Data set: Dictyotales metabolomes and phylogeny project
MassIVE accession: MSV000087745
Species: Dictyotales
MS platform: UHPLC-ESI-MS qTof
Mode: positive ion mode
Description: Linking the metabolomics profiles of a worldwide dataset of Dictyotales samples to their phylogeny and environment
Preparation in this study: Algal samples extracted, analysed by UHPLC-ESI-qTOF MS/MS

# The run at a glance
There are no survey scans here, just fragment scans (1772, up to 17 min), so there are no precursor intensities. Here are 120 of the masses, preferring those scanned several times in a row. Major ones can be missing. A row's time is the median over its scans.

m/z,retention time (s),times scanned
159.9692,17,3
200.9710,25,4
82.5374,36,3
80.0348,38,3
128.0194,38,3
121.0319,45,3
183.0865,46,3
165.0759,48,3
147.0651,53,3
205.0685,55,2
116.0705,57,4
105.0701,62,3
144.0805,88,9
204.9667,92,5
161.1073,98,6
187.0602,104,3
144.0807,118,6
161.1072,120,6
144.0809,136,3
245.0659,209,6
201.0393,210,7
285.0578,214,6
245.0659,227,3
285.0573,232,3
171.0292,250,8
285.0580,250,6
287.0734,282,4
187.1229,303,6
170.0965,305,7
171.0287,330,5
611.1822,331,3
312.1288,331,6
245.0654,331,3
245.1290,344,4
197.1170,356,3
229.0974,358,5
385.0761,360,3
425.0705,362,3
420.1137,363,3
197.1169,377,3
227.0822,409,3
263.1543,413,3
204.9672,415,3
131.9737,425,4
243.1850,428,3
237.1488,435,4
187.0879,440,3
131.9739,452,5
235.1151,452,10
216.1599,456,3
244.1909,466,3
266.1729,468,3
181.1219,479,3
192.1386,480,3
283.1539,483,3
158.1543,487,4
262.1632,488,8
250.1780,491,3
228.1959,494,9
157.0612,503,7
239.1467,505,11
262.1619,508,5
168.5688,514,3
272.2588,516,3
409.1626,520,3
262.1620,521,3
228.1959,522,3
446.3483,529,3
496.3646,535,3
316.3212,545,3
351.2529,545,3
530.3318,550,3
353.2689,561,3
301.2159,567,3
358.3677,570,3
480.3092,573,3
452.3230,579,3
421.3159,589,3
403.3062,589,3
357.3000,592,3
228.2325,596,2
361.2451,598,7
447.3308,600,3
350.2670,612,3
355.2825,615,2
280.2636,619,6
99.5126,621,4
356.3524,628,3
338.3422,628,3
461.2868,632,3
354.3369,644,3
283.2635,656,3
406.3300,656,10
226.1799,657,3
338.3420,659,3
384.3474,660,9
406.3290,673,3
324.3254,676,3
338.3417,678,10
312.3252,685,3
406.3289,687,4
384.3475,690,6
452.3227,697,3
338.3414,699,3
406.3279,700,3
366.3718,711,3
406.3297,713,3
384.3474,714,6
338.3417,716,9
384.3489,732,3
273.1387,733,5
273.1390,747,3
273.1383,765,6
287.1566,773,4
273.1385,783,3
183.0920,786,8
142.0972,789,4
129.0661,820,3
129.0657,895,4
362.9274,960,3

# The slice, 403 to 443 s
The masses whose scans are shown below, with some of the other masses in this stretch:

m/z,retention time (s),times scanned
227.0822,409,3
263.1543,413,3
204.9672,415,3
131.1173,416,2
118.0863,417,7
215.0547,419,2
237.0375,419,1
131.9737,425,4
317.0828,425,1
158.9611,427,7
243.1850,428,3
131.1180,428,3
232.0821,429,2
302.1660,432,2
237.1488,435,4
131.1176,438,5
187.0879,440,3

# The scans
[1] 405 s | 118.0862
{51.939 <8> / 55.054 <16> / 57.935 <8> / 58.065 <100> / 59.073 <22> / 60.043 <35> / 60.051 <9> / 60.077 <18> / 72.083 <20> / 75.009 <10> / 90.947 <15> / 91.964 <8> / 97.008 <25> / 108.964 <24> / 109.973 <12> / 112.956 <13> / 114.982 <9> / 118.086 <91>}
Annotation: Ion formula C5H12NO2+; adduct and structure open.

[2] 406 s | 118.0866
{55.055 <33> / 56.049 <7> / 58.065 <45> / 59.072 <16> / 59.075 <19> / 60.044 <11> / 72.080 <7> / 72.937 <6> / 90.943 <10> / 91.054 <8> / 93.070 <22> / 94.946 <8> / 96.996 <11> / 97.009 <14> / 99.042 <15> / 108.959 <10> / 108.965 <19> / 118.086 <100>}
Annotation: Ion formula C5H12NO2+; adduct and structure open.

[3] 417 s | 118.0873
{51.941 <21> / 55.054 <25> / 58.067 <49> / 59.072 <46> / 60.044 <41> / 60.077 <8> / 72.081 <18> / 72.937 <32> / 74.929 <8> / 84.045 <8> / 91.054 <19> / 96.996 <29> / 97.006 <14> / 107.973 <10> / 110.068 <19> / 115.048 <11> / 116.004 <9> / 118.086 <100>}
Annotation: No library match. No confident formula. Precursor loses C2H4O2 to 58.067. By mass alone: 72.081 C4H10N+, 60.044 C2H6NO+, 55.054 C4H7+.

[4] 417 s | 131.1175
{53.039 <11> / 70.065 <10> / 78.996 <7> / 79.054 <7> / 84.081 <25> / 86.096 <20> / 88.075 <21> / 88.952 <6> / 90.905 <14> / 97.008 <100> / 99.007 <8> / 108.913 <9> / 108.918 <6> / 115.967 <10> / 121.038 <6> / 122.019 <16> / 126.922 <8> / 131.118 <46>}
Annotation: C6H15N2O+; most likely C6H14N2O as [M+H]+. No structure assigned.

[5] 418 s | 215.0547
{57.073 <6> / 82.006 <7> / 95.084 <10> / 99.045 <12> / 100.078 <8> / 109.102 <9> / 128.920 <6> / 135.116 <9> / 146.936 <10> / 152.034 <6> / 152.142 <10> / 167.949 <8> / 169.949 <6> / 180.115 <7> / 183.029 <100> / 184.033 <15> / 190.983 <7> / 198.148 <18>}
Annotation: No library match. No confident formula. Precursor loses CH4O to 183.029. By mass alone: 99.045 C5H7O2+.

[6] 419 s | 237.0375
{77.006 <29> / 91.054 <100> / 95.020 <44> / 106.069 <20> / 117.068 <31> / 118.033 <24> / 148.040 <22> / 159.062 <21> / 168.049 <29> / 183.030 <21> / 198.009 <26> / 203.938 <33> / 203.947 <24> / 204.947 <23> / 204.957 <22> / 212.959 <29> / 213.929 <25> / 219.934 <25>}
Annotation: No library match. No confident formula. By mass alone: 91.054 C7H7+. Commonly read as 91.054 (benzyl or tropylium), though other structures fit.

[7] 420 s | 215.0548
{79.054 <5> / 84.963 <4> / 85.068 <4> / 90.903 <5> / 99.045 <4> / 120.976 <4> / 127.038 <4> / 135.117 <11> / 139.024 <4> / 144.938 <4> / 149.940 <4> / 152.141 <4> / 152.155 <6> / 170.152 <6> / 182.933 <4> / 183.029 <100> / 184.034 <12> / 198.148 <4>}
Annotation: Ion formula probably C9H11O6+.
Peak formulas, by exact mass: 79.054 = C6H7+ (loss of C3H4O6); 139.024 = C3H7O6+ (loss of C6H4); 183.029 = C8H7O5+ (loss of CH4O)

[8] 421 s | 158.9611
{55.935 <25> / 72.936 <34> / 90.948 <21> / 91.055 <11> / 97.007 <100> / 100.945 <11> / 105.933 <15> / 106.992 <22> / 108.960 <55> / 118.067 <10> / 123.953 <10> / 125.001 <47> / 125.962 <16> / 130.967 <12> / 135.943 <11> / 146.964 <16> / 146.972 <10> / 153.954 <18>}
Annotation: Likely inorganic or metal-containing ion. A better scan would help confirm this.

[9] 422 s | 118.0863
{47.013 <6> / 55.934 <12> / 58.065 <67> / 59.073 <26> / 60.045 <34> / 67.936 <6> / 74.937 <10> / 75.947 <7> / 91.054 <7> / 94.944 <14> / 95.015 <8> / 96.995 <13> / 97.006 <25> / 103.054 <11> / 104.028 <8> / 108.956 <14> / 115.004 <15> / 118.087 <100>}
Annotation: Ion formula C5H12NO2+; adduct and structure open.

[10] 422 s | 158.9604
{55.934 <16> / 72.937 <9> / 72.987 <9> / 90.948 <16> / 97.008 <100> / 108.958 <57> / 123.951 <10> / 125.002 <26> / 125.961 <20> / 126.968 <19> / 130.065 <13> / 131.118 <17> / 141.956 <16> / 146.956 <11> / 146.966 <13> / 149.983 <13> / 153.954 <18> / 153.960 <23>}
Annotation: Likely inorganic or metal-containing ion.

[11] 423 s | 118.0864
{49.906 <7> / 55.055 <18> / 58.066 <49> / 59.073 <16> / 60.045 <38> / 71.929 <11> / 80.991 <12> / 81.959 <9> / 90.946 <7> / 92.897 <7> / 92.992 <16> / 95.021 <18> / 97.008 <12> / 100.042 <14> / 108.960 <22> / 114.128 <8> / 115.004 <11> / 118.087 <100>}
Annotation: Ion formula C5H12NO2+; adduct and structure open.

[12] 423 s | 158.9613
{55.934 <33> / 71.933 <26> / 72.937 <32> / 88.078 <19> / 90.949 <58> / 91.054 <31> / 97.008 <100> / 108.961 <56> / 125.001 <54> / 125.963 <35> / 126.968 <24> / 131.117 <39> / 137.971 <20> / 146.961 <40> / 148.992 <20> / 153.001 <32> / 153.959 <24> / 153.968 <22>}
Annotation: Likely salt cluster ion.

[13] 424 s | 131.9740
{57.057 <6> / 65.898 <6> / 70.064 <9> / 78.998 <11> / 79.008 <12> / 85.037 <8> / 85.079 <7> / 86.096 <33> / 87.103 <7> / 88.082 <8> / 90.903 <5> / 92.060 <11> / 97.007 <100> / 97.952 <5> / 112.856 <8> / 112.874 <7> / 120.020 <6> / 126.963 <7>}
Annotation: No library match. No confident formula.

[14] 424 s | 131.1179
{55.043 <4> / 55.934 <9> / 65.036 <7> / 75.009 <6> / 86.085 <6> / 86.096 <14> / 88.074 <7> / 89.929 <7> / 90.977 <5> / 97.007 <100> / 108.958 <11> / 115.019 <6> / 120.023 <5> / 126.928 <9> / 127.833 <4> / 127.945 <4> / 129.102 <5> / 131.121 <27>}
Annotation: Ion formula probably C6H15N2O+. Some main peaks are unassigned, so the spectrum may be mixed.

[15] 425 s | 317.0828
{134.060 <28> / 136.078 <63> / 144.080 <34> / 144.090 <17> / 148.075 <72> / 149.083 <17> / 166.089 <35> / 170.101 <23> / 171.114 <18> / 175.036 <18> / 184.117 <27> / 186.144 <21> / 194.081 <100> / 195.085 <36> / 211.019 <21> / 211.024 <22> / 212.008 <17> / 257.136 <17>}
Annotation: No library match. No confident formula.

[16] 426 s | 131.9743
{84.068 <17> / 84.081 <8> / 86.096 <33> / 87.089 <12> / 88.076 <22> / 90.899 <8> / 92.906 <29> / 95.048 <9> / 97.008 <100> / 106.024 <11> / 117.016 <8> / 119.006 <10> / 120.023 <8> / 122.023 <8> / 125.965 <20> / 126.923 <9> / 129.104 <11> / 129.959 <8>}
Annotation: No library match. No confident formula.

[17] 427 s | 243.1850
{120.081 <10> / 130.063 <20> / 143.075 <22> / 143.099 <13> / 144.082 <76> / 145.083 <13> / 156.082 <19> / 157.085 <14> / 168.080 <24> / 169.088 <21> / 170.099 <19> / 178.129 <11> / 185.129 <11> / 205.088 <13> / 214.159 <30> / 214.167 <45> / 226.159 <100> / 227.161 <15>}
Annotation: C16H23N2+; most likely C16H22N2 as [M+H]+. No structure assigned.
Chance of each structure for C16H22N2 [M+H]+: Lycodine, CC1CC2Cc3ncccc3C3(C1)NCCCC23 0.11; other 0.89
Peak formulas, by exact mass: 120.081 = C8H10N+ (loss of C8H13N); 144.082 = C10H10N+ (loss of C6H13N); 156.082 = C11H10N+ (loss of C5H13N); 169.088 = C12H11N+•; 214.159 = C15H20N+ (loss of CH3N); 226.159 = C16H20N+ (loss of NH3)

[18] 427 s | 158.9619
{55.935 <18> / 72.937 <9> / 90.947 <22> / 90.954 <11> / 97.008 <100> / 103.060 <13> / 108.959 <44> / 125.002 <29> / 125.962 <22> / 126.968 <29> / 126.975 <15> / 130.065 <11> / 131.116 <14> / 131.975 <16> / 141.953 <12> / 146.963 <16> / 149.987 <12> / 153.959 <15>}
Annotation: Likely salt cluster ion.

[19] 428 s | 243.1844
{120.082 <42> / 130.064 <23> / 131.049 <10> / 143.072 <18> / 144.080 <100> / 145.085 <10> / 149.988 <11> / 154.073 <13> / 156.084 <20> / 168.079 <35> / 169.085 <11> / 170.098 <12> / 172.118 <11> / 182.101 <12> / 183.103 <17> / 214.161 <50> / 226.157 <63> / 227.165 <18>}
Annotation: Ion formula probably C16H23N2+. A better scan would help confirm this.

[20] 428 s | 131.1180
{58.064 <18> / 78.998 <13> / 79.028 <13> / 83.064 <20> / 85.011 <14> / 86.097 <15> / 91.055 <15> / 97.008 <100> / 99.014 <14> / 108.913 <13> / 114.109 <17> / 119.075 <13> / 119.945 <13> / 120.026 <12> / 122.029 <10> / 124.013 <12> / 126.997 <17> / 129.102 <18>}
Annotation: Ion formula probably C6H15N2O+. Some main peaks are unassigned, so the spectrum may be mixed.

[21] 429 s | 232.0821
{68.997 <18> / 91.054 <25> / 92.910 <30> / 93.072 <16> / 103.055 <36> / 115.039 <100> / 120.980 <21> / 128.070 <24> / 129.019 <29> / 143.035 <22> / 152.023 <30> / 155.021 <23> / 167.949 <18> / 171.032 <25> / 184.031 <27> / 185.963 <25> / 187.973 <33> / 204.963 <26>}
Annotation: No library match. No confident formula. By mass alone: 115.039 C5H7O3+.

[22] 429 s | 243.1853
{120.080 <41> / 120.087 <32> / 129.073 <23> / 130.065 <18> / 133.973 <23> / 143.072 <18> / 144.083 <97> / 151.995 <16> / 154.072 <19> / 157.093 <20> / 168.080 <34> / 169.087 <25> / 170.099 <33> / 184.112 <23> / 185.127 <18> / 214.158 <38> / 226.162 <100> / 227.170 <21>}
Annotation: Ion formula probably C16H23N2+. Some main peaks are unassigned, so the spectrum may be mixed.

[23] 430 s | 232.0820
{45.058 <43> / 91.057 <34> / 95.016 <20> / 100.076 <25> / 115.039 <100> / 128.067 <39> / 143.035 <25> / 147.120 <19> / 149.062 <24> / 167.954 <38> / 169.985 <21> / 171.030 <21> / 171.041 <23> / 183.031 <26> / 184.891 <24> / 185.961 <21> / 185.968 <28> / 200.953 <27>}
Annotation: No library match. No confident formula. By mass alone: 115.039 C5H7O3+, 100.076 C5H10NO+.

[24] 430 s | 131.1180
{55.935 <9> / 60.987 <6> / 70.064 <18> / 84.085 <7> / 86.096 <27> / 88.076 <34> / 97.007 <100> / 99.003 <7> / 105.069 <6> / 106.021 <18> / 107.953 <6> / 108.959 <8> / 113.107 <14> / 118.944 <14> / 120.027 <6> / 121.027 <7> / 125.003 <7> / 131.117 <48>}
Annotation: C6H15N2O+; most likely C6H14N2O as [M+H]+. No structure assigned.

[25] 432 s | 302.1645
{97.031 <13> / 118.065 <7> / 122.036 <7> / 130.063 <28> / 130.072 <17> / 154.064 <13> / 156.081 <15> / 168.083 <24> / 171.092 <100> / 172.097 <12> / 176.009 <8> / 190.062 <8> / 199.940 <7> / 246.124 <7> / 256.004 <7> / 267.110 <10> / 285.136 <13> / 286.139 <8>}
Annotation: Ion formula probably C20H20N3+.
Peak formulas, by exact mass: 118.065 = C8H8N+ (loss of C12H12N2); 154.064 = C11H8N+ (loss of C9H12N2); 156.081 = C11H10N+ (loss of C9H10N2); 171.092 = C11H11N2+ (loss of C9H9N)

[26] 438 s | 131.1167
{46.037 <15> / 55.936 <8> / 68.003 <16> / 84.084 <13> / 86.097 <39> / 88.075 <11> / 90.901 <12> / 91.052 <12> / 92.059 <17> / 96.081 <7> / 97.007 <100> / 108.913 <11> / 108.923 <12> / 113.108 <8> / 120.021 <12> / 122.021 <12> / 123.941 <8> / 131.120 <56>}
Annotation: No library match. No confident formula. By mass alone: 113.108 C6H13N2+, 88.075 C4H10NO+.

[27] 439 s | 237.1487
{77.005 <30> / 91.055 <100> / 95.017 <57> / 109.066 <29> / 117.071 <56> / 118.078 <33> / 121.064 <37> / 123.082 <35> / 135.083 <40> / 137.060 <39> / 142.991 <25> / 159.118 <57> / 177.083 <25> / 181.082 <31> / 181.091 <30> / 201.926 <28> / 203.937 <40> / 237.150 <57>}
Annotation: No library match. No confident formula. By mass alone: 117.071 C9H9+, 91.055 C7H7+. Commonly read as 91.055 (benzyl or tropylium), though other structures fit.

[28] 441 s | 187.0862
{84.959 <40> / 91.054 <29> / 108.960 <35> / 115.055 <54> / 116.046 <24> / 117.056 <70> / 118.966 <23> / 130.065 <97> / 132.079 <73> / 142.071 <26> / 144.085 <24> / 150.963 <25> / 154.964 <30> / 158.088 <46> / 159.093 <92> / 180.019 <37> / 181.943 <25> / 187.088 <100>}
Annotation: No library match. No confident formula. Precursor loses CO to 159.093. By mass alone: 130.065 C9H8N+, 91.054 C7H7+. Commonly read as 130.065 (indole methylene), 91.054 (benzyl or tropylium), though other structures fit.

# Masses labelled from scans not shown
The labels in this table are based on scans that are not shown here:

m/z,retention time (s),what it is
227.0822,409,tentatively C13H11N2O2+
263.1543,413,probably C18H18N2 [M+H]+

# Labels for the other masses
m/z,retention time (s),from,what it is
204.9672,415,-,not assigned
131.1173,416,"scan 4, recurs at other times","probably C6H14N2O [M+H]+ (perhaps background, or a peak's tail)"
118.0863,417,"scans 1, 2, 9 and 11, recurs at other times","probably C5H12NO2+ (perhaps background, or a peak's tail)"
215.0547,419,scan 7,tentatively C9H11O6+
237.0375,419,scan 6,not assigned
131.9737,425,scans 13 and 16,not assigned
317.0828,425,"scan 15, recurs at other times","not assigned (perhaps background, or a peak's tail)"
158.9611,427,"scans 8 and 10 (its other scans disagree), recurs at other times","probably an inorganic or metal-containing ion (perhaps background, or a peak's tail)"
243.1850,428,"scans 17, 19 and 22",probably C16H22N2 [M+H]+
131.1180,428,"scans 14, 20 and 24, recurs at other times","probably C6H14N2O [M+H]+ (perhaps background, or a peak's tail)"
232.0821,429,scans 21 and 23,not assigned
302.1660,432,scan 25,tentatively C20H20N3+
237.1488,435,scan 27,not assigned
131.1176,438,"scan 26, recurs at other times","not assigned (perhaps background, or a peak's tail)"
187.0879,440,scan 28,not assigned